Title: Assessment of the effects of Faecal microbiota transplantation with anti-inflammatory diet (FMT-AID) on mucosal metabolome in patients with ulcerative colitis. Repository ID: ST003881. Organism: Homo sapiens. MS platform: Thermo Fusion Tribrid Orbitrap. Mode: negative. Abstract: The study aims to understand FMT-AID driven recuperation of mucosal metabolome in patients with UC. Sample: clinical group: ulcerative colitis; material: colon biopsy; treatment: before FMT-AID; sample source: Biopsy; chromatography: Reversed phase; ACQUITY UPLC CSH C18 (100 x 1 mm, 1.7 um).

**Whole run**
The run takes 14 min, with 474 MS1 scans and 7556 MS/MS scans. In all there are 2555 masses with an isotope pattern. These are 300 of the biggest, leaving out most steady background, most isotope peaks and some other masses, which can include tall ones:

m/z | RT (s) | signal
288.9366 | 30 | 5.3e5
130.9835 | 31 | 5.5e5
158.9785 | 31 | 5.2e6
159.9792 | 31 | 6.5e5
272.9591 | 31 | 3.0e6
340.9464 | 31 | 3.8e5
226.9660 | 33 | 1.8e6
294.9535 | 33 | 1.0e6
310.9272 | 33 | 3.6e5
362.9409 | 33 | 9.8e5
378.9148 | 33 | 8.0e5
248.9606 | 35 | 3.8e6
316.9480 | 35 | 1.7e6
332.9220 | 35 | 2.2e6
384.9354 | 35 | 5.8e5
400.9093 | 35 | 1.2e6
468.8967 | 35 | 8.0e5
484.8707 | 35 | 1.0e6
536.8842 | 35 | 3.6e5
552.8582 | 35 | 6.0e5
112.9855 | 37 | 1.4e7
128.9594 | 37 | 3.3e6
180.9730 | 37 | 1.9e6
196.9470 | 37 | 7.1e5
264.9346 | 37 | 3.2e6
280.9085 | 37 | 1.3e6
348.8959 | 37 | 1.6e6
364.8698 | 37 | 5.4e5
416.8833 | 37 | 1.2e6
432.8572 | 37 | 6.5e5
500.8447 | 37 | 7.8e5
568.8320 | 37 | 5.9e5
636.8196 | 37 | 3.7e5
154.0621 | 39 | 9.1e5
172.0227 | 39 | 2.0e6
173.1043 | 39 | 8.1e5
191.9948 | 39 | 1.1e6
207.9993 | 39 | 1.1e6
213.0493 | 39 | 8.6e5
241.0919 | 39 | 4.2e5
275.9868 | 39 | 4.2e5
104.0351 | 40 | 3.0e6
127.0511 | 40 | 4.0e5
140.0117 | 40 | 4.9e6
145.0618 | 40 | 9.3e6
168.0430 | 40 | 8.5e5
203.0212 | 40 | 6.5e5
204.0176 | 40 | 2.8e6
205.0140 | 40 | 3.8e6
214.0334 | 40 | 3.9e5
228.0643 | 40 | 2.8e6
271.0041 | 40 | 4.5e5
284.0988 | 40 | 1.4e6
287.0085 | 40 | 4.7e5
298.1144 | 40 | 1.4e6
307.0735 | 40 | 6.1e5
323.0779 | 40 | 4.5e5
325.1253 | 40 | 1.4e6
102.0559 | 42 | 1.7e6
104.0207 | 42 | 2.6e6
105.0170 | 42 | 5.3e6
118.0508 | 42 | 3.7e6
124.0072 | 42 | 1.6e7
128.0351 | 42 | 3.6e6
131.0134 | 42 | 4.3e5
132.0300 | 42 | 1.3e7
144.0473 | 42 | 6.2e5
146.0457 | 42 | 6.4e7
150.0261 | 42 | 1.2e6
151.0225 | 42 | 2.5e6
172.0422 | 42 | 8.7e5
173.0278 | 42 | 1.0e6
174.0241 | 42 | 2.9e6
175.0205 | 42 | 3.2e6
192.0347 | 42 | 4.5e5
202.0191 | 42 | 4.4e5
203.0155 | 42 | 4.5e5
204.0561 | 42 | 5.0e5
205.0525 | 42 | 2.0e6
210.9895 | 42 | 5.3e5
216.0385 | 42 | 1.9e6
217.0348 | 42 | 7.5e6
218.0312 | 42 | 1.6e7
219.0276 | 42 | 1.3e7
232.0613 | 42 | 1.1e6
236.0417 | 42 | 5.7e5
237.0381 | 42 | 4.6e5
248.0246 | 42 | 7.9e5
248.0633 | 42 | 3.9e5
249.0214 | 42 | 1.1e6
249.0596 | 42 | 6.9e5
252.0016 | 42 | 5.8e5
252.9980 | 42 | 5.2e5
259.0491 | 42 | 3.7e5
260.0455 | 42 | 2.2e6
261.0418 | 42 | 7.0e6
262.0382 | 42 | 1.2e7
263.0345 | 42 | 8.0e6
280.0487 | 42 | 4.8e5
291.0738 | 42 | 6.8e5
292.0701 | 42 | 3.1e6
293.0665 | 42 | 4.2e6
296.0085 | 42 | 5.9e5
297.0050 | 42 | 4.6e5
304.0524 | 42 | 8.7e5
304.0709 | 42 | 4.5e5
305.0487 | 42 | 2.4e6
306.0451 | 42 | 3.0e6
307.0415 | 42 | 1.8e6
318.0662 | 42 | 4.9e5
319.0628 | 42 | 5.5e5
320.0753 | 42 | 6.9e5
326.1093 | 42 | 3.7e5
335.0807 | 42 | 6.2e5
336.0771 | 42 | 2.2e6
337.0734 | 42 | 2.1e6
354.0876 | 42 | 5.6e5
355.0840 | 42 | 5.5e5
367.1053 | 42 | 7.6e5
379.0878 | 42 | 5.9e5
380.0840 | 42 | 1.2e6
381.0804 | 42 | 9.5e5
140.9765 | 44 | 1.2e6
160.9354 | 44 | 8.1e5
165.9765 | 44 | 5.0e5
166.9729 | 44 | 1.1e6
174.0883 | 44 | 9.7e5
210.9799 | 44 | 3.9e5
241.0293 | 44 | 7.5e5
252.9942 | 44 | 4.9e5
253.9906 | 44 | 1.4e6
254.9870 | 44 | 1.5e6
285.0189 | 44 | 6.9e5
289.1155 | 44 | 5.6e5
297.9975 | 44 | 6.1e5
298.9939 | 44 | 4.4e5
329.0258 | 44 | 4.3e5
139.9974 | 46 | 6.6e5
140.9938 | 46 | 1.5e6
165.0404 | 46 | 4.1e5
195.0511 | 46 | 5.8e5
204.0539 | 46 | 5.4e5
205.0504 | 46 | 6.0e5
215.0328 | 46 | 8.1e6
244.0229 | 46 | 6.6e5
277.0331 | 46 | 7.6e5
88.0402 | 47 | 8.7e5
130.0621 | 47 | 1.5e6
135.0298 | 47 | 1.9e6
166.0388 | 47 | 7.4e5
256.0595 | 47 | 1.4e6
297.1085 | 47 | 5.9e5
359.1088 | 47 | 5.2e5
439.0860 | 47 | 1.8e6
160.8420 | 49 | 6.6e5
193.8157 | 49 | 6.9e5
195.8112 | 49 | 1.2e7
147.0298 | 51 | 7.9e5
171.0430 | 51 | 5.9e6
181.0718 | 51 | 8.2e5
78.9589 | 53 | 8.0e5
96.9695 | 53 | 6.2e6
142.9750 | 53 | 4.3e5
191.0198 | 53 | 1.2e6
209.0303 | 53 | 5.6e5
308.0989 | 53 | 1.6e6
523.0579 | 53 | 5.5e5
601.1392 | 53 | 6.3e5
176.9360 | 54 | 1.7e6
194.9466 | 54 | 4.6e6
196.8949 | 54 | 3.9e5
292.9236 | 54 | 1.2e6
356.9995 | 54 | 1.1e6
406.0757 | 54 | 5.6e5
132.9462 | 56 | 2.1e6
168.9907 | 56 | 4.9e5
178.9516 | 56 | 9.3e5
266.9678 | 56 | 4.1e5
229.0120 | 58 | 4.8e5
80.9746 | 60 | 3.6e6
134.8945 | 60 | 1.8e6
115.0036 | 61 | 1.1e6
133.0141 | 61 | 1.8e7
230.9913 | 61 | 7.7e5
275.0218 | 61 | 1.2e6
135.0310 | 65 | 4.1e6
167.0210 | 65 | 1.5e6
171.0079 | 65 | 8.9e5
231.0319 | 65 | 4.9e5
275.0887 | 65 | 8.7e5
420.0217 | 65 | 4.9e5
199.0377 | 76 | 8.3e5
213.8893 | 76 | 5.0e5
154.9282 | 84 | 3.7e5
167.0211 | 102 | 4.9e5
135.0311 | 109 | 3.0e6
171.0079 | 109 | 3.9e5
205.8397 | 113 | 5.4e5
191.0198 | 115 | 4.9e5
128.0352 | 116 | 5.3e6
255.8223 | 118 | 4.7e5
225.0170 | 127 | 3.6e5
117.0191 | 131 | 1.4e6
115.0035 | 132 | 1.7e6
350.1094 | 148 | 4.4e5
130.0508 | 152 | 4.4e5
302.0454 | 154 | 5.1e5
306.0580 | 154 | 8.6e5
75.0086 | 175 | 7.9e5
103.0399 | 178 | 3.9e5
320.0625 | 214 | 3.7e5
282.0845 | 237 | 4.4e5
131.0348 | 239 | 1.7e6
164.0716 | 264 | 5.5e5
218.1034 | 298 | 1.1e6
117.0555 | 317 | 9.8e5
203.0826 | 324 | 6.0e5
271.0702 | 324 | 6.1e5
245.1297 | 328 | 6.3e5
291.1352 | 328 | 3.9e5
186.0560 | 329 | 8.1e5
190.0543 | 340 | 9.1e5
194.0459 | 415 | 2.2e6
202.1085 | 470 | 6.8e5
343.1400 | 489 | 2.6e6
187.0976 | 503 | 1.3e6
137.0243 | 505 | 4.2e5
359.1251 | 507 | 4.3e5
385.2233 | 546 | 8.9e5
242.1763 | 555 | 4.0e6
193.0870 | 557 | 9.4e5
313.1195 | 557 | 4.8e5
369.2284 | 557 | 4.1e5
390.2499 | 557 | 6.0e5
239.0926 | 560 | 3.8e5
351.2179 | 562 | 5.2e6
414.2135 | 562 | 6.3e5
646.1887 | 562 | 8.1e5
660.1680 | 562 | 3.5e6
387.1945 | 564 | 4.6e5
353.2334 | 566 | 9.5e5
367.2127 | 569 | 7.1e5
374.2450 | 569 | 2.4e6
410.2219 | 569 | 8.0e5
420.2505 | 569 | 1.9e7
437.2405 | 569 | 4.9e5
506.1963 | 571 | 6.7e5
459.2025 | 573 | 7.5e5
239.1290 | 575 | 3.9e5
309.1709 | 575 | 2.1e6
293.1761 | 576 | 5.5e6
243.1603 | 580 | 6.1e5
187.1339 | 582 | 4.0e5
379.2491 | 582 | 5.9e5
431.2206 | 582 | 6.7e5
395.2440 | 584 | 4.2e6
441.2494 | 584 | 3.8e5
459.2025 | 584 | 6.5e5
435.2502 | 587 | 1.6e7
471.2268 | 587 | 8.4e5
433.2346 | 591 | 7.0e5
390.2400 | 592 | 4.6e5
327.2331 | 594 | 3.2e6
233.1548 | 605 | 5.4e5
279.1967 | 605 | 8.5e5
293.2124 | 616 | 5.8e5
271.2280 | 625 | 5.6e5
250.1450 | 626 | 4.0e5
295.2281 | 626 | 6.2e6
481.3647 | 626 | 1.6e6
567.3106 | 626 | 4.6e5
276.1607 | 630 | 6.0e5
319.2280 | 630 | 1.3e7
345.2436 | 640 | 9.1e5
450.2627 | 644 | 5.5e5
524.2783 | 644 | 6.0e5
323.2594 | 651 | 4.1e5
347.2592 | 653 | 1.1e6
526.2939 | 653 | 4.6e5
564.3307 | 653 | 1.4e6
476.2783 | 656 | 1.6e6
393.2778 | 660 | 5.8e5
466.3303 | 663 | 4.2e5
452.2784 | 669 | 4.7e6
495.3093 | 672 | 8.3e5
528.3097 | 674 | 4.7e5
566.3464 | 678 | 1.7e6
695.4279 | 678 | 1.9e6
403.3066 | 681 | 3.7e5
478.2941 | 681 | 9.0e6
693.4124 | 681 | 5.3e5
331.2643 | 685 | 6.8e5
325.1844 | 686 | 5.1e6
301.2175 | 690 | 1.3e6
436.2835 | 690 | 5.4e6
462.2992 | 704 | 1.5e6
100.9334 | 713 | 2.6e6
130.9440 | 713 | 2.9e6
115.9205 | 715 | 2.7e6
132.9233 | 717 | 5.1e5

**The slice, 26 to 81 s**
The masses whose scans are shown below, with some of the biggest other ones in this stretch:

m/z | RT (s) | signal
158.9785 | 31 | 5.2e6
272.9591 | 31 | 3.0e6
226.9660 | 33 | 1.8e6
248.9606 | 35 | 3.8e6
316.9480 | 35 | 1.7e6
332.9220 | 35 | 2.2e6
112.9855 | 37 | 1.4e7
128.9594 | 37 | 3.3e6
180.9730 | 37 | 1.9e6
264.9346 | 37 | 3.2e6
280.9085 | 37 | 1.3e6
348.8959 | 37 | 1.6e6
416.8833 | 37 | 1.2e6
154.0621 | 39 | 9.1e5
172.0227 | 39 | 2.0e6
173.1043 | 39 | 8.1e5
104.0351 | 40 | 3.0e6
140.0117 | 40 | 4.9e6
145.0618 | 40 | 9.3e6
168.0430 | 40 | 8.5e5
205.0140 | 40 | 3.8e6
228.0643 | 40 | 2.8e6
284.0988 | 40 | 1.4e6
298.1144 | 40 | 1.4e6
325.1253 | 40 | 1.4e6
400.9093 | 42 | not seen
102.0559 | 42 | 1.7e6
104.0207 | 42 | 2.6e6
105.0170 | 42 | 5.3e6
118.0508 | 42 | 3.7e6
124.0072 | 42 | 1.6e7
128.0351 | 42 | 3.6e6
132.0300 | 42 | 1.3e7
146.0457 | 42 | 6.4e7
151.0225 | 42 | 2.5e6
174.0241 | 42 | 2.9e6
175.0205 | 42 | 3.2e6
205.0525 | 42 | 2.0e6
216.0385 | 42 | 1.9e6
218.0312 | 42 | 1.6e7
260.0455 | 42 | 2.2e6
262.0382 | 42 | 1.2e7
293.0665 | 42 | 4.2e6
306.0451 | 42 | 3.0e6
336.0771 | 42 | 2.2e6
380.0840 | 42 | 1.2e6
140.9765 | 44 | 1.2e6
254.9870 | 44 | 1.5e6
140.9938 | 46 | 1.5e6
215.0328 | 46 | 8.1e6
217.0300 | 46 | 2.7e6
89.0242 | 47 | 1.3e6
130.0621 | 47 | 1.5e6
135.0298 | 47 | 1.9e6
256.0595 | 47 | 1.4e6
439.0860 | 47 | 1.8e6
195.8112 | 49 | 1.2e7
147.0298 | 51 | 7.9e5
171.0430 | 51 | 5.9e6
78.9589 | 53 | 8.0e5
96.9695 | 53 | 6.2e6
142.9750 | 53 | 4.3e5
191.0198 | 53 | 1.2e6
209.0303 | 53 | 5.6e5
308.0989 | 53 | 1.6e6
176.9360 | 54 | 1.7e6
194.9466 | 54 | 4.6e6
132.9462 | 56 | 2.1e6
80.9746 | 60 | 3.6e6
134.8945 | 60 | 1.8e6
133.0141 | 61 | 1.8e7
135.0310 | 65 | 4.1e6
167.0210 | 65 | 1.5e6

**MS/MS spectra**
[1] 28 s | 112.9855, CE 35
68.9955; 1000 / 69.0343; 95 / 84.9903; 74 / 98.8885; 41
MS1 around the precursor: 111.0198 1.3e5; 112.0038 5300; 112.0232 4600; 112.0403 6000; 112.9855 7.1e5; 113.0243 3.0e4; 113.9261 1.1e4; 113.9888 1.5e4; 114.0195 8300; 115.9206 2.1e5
[M-H]- of C2HF3O2, probably Trifluoroacetic acid, O=C(O)C(F)(F)F. (p = 0.81).
Structure candidates for C2HF3O2 [M-H]-, most likely first: Trifluoroacetic acid, O=C(O)C(F)(F)F (0.81); something else (0.19)
Assigned peaks: 84.9903 CF3O- (loss of CO); 68.9955 CF3- (loss of CO2)

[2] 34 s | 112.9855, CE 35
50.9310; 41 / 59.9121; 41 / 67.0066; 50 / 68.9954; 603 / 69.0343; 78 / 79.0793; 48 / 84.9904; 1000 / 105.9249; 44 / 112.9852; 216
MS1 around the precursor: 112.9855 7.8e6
[M-H]- of C2HF3O2, probably Trifluoroacetic acid, O=C(O)C(F)(F)F. (p = 0.74).
Structure candidates for C2HF3O2 [M-H]-, most likely first: Trifluoroacetic acid, O=C(O)C(F)(F)F (0.74); something else (0.26)
Assigned peaks: 112.9852 C2F3O2- (precursor); 84.9904 CF3O- (loss of CO); 68.9954 CF3- (loss of CO2)

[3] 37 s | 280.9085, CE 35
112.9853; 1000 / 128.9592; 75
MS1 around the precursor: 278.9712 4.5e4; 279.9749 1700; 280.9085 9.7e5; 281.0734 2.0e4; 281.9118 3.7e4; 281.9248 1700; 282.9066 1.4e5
Reads as salt cluster ion (C4H4O8NaK2-). (p = 0.94)

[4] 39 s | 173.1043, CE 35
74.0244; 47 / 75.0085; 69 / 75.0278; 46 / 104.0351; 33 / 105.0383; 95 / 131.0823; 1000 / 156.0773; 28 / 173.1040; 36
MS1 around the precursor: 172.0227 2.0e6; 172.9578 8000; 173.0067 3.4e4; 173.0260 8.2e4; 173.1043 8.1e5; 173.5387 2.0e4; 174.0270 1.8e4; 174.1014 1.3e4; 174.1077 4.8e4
C6H14N4O2, seen as [M-H]-; assigned to Arginine, NC(N)=NCCCC(N)C(=O)O. (p = 0.90). Class: Carboxylic acids and derivatives.
Structure candidates for C6H14N4O2 [M-H]-, most likely first: Arginine, NC(N)=NCCCC(N)C(=O)O (0.90); something else (0.10)
Assigned peaks: 173.1040 C6H13N4O2- (precursor); 131.0823 C5H11N2O2- (loss of CH2N2); 74.0244 C2H4NO2- glycinate

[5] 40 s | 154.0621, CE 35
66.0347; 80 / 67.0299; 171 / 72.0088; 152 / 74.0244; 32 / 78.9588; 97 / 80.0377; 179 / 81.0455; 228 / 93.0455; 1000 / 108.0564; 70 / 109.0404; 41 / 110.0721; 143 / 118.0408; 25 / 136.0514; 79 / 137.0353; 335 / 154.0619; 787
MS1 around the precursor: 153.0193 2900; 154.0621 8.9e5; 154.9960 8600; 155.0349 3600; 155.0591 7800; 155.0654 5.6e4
histidine, C6H9N3O2, [M-H]-, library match (level 2). SMILES NC(Cc1cnc[nH]1)C(=O)O.
Assigned peaks: 154.0619 C6H8N3O2- (precursor); 137.0353 C6H5N2O2- (loss of NH3); 136.0514 C6H6N3O- (loss of H2O); 118.0408 C6H4N3- (loss of 2 H2O); 110.0721 C5H8N3- (loss of CO2); 109.0404 C5H5N2O- (loss of CH3NO); 108.0564 C5H6N3- (loss of CH2O2); 93.0455 C5H5N2- (loss of CH3NO2); 81.0455 C4H5N2- (loss of C2H3NO2); 80.0377 C4H4N2-•; 74.0244 C2H4NO2- glycinate; 72.0088 C2H2NO2- (loss of C4H6N2); 67.0299 C3H3N2- (loss of C3H5NO2); 66.0347 C4H4N- (loss of C2H4N2O2)

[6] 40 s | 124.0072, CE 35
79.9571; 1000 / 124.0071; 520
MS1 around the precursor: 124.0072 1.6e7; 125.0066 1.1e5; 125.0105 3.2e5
C2H7NO3S, seen as [M-H]-; assigned to Taurine, NCCS(=O)(=O)O. (p = 0.97).
Structure candidates for C2H7NO3S [M-H]-, most likely first: Taurine, NCCS(=O)(=O)O (0.97); something else (0.03)

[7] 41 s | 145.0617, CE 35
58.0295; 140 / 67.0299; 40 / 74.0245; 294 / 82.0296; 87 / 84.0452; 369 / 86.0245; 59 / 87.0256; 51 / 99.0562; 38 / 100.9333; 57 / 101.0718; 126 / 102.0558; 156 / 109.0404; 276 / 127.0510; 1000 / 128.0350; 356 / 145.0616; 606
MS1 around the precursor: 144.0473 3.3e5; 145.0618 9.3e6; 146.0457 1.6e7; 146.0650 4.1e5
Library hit: Glutamine; C5H10N2O3; [M-H]-; NC(=O)CCC(N)C(=O)O. Could also be Ala-gly (CC(N)C(=O)NCC(=O)O).
Assigned peaks: 145.0616 C5H9N2O3- (precursor); 128.0350 C5H6NO3- (loss of NH3); 127.0510 C5H7N2O2- (loss of H2O); 109.0404 C5H5N2O- (loss of 2 H2O); 101.0718 C4H9N2O- (loss of CO2); 86.0245 C3H4NO2- (loss of C2H5NO); 84.0452 C4H6NO- (loss of CH3NO2); 82.0296 C4H4NO- (loss of CH5NO2); 74.0245 C2H4NO2- (loss of C3H5NO); 67.0299 C3H3N2- (loss of C2H6O3); 58.0295 C2H4NO- (loss of C3H5NO2)

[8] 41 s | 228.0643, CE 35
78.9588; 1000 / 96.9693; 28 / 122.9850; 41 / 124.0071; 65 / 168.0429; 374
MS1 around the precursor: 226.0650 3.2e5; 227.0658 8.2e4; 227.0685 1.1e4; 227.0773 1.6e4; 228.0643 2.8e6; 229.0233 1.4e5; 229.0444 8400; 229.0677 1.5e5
Ion formula C6H15NO6P-; adduct and structure open. (p = 1.00).
Assigned peaks: 168.0429 C4H11NO4P- (loss of C2H4O2); 122.9850 C2H4O4P-; 78.9588 O3P-

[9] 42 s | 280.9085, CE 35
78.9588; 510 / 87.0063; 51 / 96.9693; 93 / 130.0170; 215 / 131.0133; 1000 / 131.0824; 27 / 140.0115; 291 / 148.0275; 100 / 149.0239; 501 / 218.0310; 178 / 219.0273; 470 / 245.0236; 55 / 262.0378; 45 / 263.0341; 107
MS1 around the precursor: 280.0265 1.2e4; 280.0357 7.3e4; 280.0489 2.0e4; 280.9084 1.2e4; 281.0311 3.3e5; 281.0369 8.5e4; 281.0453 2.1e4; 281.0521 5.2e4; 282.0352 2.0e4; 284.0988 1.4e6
Reads as salt cluster ion (C4H4O8NaK2-). A better scan would help confirm this. (p = 0.92) The spectrum may be mixed.

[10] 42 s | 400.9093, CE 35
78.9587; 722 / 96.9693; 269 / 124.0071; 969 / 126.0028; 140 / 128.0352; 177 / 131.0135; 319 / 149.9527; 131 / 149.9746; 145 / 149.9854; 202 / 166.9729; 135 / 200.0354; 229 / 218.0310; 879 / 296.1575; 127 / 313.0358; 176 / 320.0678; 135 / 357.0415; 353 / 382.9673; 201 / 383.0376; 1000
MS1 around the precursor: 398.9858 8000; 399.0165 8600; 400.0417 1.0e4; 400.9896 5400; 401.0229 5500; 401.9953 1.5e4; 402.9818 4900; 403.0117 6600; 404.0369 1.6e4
Reads as salt cluster ion (C6O6F9NaK-). A better scan would help confirm this. (p = 0.92)

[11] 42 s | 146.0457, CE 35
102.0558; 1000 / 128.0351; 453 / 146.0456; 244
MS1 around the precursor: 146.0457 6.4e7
Ion formula C5H8NO4-; adduct and structure open. (p = 1.00).
Assigned peaks: 146.0456 C5H8NO4- (precursor); 128.0351 C5H6NO3- (loss of H2O); 102.0558 C4H8NO2- (loss of CO2)

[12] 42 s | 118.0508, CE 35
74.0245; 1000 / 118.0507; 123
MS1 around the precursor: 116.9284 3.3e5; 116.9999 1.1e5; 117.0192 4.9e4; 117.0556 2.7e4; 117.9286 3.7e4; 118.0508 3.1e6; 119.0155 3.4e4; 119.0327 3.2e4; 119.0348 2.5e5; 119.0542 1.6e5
C4H9NO3, seen as [M-H]-; assigned to threonine, CC(O)C(N)C(=O)O. (p = 0.91).
Structure candidates for C4H9NO3 [M-H]-, most likely first: threonine, CC(O)C(N)C(=O)O (0.91); something else (0.09)
Assigned peaks: 118.0507 C4H8NO3- (precursor); 74.0245 C2H4NO2- glycinate

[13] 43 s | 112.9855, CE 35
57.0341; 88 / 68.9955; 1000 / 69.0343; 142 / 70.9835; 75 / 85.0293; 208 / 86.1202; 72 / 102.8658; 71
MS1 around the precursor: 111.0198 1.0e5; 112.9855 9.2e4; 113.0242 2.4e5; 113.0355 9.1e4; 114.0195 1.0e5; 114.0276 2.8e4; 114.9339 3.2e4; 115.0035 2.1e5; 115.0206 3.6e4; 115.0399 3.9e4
[M-H]- of C2HF3O2, probably Trifluoroacetic acid, O=C(O)C(F)(F)F. A better scan would help confirm this. (p = 0.76) The spectrum may be mixed.
Structure candidates for C2HF3O2 [M-H]-, most likely first: Trifluoroacetic acid, O=C(O)C(F)(F)F (0.76); something else (0.24)
Assigned peaks: 68.9955 CF3- (loss of CO2)

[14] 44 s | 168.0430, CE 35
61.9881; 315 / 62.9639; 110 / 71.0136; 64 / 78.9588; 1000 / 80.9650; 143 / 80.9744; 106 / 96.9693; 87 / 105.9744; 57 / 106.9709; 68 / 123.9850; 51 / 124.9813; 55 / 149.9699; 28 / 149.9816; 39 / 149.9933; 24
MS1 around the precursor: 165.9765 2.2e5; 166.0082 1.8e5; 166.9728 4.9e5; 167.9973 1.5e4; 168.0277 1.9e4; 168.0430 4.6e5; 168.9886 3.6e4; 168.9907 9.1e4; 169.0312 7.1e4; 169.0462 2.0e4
Appears at about the same time as scan 8, which has this ion among its fragments, so it may be a piece formed before the scan. From this scan alone: Ion formula C4H11NO4P-; adduct and structure open. (p = 1.00).
Assigned peaks: 96.9693 H2O4P- (loss of C4H9N); 80.9744 H2O3P- (loss of C4H9NO); 78.9588 O3P- (loss of C4H11NO)

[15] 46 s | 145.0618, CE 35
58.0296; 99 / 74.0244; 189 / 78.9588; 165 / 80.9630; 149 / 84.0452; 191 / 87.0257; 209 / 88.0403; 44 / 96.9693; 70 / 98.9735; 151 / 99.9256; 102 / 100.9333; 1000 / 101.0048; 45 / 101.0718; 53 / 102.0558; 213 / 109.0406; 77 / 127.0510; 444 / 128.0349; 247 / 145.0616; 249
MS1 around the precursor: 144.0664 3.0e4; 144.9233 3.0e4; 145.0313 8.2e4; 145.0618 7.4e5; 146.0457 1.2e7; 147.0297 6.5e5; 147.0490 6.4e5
Ion formula C5H9N2O3-; adduct and structure open. Much of the strong signal is not assigned to this ion.

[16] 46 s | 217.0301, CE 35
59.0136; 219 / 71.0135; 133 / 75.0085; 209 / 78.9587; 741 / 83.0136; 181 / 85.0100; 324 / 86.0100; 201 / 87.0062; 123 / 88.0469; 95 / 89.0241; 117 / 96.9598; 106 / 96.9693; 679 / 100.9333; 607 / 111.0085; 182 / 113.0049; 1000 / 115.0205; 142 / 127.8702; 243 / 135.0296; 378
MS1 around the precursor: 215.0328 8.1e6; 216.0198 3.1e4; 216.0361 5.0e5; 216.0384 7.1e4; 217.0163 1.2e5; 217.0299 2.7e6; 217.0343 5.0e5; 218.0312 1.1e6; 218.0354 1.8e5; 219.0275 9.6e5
No confident formula. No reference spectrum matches.

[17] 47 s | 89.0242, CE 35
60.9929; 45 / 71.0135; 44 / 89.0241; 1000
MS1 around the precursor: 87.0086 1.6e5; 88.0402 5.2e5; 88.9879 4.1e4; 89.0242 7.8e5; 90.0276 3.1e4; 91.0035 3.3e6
Likely formula C3H6O3 ([M-H]-, ion C3H5O3-). A better scan would help confirm this. (p = 0.73).
Structure candidates for C3H6O3 [M-H]-, most likely first: Glyceraldehyde, O=CC(O)CO (0.24); something else (0.76)
Assigned peaks: 89.0241 C3H5O3- (precursor); 71.0135 C3H3O2- (loss of H2O); 60.9929 CHO3- (loss of C2H4)

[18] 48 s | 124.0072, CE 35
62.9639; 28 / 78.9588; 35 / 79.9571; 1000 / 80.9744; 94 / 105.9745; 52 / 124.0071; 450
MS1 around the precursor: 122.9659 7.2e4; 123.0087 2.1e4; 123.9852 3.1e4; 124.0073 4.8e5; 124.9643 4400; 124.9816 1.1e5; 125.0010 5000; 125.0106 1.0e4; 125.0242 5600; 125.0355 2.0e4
Tentatively Taurine, NCCS(=O)(=O)O (C2H7NO3S, [M-H]-). (p = 0.52).
Structure candidates for C2H7NO3S [M-H]-, most likely first: Taurine, NCCS(=O)(=O)O (0.52); dimethylsulfamic acid, CN(C)S(=O)(=O)O (0.09); something else (0.39)

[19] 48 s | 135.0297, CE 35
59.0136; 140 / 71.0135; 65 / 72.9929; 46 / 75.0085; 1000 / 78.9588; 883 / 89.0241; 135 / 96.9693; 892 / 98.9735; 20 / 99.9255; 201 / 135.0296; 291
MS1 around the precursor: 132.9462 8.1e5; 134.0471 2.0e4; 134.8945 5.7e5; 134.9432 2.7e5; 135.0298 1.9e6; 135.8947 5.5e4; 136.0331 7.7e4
Best ion formula, uncertain: C4H7O5-.

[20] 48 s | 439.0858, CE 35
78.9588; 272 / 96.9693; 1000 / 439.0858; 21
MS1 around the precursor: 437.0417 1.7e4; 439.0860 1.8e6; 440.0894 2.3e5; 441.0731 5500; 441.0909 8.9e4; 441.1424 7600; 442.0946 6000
Likely formula C12H25O15P ([M-H]-, ion C12H24O15P-). (p = 0.98).
Structure candidates for C12H25O15P [M-H]-, most likely first: O=P(O)(O)OC(O)C(O)C(O)C(O)C(O)COC1OC(CO)C(O)C(O)C1O (in silico) (0.07); O=P(O)(O)OCC(O)C(O)C(O)C(O)C(O)OCC1OC(O)C(O)C(O)C1O (in silico) (0.03); something else (0.90)
Assigned peaks: 439.0858 C12H24O15P- (precursor); 96.9693 H2O4P-; 78.9588 O3P-

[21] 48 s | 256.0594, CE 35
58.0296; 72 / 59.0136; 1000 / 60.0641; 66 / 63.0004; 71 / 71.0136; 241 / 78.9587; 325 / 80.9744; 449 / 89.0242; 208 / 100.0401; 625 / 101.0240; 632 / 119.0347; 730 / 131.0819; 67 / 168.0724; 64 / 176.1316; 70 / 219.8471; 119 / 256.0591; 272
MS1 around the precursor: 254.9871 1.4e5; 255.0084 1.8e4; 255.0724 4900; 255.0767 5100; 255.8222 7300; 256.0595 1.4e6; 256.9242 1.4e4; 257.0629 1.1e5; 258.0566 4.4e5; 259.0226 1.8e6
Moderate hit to N-acetylglucosamine, CC(O)=NC1C(O)OC(CO)C(O)C1O; C8H15NO6 as [M+Cl]-. The formula is firmer than the structure. Ambiguous: N-Acetyl-D-Mannosamine (CC(=O)NC(C=O)C(O)C(O)C(O)CO) fits too.
Assigned peaks: 256.0591 C8H15ClNO6- (precursor); 119.0347 C4H7O4-; 101.0240 C4H5O3-; 100.0401 C4H6NO2-; 89.0242 C3H5O3-; 71.0136 C3H3O2-; 59.0136 C2H3O2-

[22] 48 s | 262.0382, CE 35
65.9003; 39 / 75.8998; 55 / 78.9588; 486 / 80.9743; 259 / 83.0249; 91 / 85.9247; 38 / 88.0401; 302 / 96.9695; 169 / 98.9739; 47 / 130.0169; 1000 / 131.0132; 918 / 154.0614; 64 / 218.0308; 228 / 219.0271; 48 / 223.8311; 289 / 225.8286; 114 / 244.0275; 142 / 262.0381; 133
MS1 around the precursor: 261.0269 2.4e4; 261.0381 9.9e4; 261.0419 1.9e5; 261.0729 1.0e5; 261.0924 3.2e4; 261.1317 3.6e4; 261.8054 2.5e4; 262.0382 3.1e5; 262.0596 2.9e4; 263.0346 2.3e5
Neutral losses: H2O to 244.0275. Ranked ion formulas (unconfirmed): C12H9ClN3O2- 0.36. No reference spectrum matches.

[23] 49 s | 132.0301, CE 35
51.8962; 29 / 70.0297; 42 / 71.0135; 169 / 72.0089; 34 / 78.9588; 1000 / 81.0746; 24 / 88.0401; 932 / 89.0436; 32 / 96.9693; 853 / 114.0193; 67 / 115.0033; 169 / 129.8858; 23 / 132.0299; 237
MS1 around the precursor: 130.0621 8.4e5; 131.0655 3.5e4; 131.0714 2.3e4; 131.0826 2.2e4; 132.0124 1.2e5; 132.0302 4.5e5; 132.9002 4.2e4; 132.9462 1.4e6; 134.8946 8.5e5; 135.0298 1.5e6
Tentatively Aspartic acid, NC(CC(=O)O)C(=O)O (C4H7NO4, [M-H]-). Much of the strong signal is not assigned to this ion.

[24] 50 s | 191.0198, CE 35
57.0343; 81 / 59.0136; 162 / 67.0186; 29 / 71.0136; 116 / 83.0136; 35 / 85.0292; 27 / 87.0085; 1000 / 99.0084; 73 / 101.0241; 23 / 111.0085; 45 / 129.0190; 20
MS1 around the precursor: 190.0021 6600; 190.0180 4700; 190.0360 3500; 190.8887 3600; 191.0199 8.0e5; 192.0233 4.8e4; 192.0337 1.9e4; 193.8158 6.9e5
Likely formula C6H8O7 ([M-H]-, ion C6H7O7-). (p = 0.99).
Structure candidates for C6H8O7 [M-H]-, most likely first: O=C(O)C(=O)C(=O)C(O)C(O)CO (0.38); something else (0.62)
Assigned peaks: 111.0085 C5H3O3- (loss of CH4O4); 99.0084 C4H3O3- (loss of C2H4O4); 87.0085 C3H3O3-; 71.0136 C3H3O2-; 59.0136 C2H3O2-; 57.0343 C3H5O-

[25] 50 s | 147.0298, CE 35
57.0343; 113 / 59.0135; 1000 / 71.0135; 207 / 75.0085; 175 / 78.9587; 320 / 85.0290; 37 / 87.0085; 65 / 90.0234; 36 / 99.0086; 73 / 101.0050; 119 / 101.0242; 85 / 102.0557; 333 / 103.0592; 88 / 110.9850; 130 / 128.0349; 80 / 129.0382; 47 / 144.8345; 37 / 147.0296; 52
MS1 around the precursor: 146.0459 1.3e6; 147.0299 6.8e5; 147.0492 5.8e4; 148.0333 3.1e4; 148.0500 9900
Ion formula C5H7O5-; adduct and structure open. (p = 0.96).
Assigned peaks: 147.0296 C5H7O5- (precursor); 101.0242 C4H5O3- (loss of CH2O2); 99.0086 C4H3O3- (loss of CH4O2); 87.0085 C3H3O3- (loss of C2H4O2); 75.0085 C2H3O3- (loss of C3H4O2); 71.0135 C3H3O2- (loss of C2H4O3); 59.0135 C2H3O2- (loss of C3H4O3); 57.0343 C3H5O- (loss of C2H2O4)

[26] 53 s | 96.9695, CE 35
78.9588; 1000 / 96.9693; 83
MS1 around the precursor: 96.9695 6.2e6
Ion formula H2O4P-; adduct and structure open. Possibly formed in the source. (p = 0.96).
Assigned peaks: 96.9693 H2O4P- (precursor); 78.9588 O3P- (loss of H2O)

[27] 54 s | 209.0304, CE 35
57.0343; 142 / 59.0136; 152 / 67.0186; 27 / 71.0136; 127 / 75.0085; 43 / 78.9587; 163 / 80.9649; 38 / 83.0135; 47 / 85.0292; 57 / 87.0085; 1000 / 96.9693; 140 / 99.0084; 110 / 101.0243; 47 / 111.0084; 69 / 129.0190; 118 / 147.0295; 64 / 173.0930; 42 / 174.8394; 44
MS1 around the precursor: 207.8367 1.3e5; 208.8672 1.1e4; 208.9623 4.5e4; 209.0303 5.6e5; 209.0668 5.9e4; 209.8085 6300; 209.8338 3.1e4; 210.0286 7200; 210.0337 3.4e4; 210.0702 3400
Likely formula C6H10O8 ([M-H]-, ion C6H9O8-). (p = 0.99).
Structure candidates for C6H10O8 [M-H]-, most likely first: 2-hydroxy-2-(1,2,3-trihydroxypropyl)propanedioic acid, O=C(O)C(O)(C(=O)O)C(O)C(O)CO (0.08); O=C(O)C(=O)C(O)C(O)C(O)C(O)O (in silico) (0.05); something else (0.87)
Assigned peaks: 147.0295 C5H7O5- (loss of CH2O3); 129.0190 C5H5O4- (loss of CH4O4); 111.0084 C5H3O3-; 101.0243 C4H5O3-; 99.0084 C4H3O3-; 87.0085 C3H3O3-; 85.0292 C4H5O2-; 83.0135 C4H3O2-; 75.0085 C2H3O3-; 71.0136 C3H3O2-; 59.0136 C2H3O2-; 57.0343 C3H5O-

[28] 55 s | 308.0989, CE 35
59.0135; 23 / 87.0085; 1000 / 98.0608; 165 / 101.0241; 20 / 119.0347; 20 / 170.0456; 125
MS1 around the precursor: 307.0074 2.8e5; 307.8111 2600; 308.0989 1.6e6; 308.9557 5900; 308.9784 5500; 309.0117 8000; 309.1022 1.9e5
[M-H]-, C11H19NO9, CC(=O)NC1C(O)CC(O)(C(=O)O)OC1C(O)C(O)CO, N-acetylneuraminate [level 2] The spectrum does not separate it from Aceneuramic acid (CC(=O)NC(C(O)CC(=O)C(=O)O)C(O)C(O)C(O)CO).
Assigned peaks: 170.0456 C7H8NO4-; 119.0347 C4H7O4-; 101.0241 C4H5O3-; 98.0608 C5H8NO-; 87.0085 C3H3O3-; 59.0135 C2H3O2-

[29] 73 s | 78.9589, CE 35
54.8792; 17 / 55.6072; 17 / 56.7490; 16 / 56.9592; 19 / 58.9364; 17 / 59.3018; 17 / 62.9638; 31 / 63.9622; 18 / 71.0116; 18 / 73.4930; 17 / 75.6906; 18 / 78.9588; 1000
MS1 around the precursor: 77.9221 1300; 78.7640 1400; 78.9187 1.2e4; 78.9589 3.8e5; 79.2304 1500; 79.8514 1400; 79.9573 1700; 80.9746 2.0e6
This mass peaks at the same time as that of scan 26, whose fragments include this mass, so it may be a piece formed before the scan. Going by this scan only: Ion formula O3P-; adduct and structure open. Possibly formed in the source.

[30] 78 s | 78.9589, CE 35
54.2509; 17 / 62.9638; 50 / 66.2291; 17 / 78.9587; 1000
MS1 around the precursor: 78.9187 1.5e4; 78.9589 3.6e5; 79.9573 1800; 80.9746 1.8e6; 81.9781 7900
This mass peaks at the same time as that of scan 26, which has this ion among its fragments, so it may be a piece formed before the scan. Going by this scan only: Ion formula O3P-; adduct and structure open. Possibly formed in the source.

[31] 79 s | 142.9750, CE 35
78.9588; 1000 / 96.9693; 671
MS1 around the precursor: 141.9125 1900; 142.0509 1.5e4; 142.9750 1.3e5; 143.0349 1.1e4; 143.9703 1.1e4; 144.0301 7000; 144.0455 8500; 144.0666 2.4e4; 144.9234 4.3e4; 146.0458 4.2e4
Best ion formula, uncertain: CH4O6P-. (p = 0.87).
Assigned peaks: 96.9693 H2O4P- (loss of CH2O2); 78.9588 O3P- (loss of CH2O2 + H2O)

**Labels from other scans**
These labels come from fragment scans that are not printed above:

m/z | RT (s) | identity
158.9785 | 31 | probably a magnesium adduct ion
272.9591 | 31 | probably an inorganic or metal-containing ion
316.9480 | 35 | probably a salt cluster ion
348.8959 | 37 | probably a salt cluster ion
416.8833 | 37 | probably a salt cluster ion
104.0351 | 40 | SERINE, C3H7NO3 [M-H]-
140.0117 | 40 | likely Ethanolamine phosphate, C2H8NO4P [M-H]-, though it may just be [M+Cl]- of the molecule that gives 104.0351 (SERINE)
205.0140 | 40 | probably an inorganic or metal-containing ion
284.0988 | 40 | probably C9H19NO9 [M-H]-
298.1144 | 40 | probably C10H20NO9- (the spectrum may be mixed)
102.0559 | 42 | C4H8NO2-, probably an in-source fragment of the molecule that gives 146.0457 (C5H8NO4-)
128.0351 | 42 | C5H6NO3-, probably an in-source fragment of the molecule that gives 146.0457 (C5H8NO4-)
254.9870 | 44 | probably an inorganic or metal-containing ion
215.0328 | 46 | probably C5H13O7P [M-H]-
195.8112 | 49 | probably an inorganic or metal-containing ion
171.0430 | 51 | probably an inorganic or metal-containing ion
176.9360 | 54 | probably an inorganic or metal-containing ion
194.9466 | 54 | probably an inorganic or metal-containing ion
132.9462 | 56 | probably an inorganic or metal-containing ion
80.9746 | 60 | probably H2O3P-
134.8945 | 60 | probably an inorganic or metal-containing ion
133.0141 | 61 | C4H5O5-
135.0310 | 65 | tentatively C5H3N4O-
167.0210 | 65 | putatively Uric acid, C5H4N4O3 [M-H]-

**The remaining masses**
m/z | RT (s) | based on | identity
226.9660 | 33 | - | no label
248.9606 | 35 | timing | probably [2M+Na-2H]- of the molecule that gives 112.9855 (likely Trifluoroacetic acid), usually a lab contaminant
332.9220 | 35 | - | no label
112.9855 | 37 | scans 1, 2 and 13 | likely Trifluoroacetic acid, C2HF3O2 [M-H]-, usually a lab contaminant
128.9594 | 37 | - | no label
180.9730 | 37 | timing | probably [M-H+HCOONa]- of the molecule that gives 112.9855 (likely Trifluoroacetic acid), usually a lab contaminant
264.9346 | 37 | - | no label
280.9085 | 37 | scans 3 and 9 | probably a salt cluster ion
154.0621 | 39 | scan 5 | putatively histidine, C6H9N3O2 [M-H]-
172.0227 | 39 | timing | probably [M-H+HCOONa]- of the molecule that gives 104.0351 (SERINE)
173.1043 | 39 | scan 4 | Arginine, C6H14N4O2 [M-H]-
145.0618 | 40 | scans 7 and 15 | putatively Glutamine or an isomer, C5H10N2O3 [M-H]-
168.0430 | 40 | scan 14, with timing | C4H11NO4P-, probably an in-source fragment of the molecule that gives 228.0643 (C6H15NO6P-)
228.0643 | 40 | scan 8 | C6H15NO6P-
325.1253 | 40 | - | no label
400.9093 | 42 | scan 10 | probably a salt cluster ion (not in the survey scan, so doubtful)
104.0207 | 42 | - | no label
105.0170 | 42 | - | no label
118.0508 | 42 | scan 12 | threonine, C4H9NO3 [M-H]-
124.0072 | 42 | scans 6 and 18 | Taurine, C2H7NO3S [M-H]-
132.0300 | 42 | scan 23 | tentatively Aspartic acid, C4H7NO4 [M-H]- (the spectrum may be mixed)
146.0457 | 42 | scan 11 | C5H8NO4-
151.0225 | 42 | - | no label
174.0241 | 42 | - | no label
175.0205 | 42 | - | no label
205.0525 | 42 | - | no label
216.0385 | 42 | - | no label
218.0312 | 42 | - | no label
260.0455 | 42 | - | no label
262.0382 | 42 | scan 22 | no label
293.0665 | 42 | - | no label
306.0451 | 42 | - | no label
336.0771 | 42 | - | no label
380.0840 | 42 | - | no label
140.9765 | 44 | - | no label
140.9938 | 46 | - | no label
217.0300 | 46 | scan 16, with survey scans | probably an isotope peak of 215.0328
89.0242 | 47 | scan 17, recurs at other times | probably C3H6O3 [M-H]- (perhaps background, or a peak's tail)
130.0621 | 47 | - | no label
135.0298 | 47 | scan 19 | tentatively C4H7O5-
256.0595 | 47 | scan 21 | tentatively N-acetylglucosamine or an isomer, C8H15NO6 [M+Cl]-
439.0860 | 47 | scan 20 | probably C12H25O15P [M-H]-
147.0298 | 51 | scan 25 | C5H7O5-
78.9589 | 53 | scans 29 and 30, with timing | O3P-, probably an in-source fragment of the molecule that gives 96.9695 (H2O4P-)
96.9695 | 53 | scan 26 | probably H2O4P-
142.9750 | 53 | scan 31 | tentatively CH4O6P-
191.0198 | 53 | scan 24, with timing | probably [M-H-H2O]- of the molecule that gives 209.0303 (C6H10O8)
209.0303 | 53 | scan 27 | probably C6H10O8 [M-H]-
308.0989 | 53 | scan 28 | putatively N-acetylneuraminate or an isomer, C11H19NO9 [M-H]-

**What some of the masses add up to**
- At 37 s, 3 masses probably come from one molecule, likely Trifluoroacetic acid (C2HF3O2), usually a lab contaminant: 112.9855 [M-H]-, 180.9730 [M-H+HCOONa]- and 248.9606 [2M+Na-2H]-.
- At 40 s, 2 masses probably come from one molecule, SERINE (C3H7NO3): 104.0351 [M-H]- and 172.0227 [M-H+HCOONa]-.
- At 53 s, 2 masses probably come from one molecule, C6H10O8: 209.0303 [M-H]- and 191.0198 [M-H-H2O]-.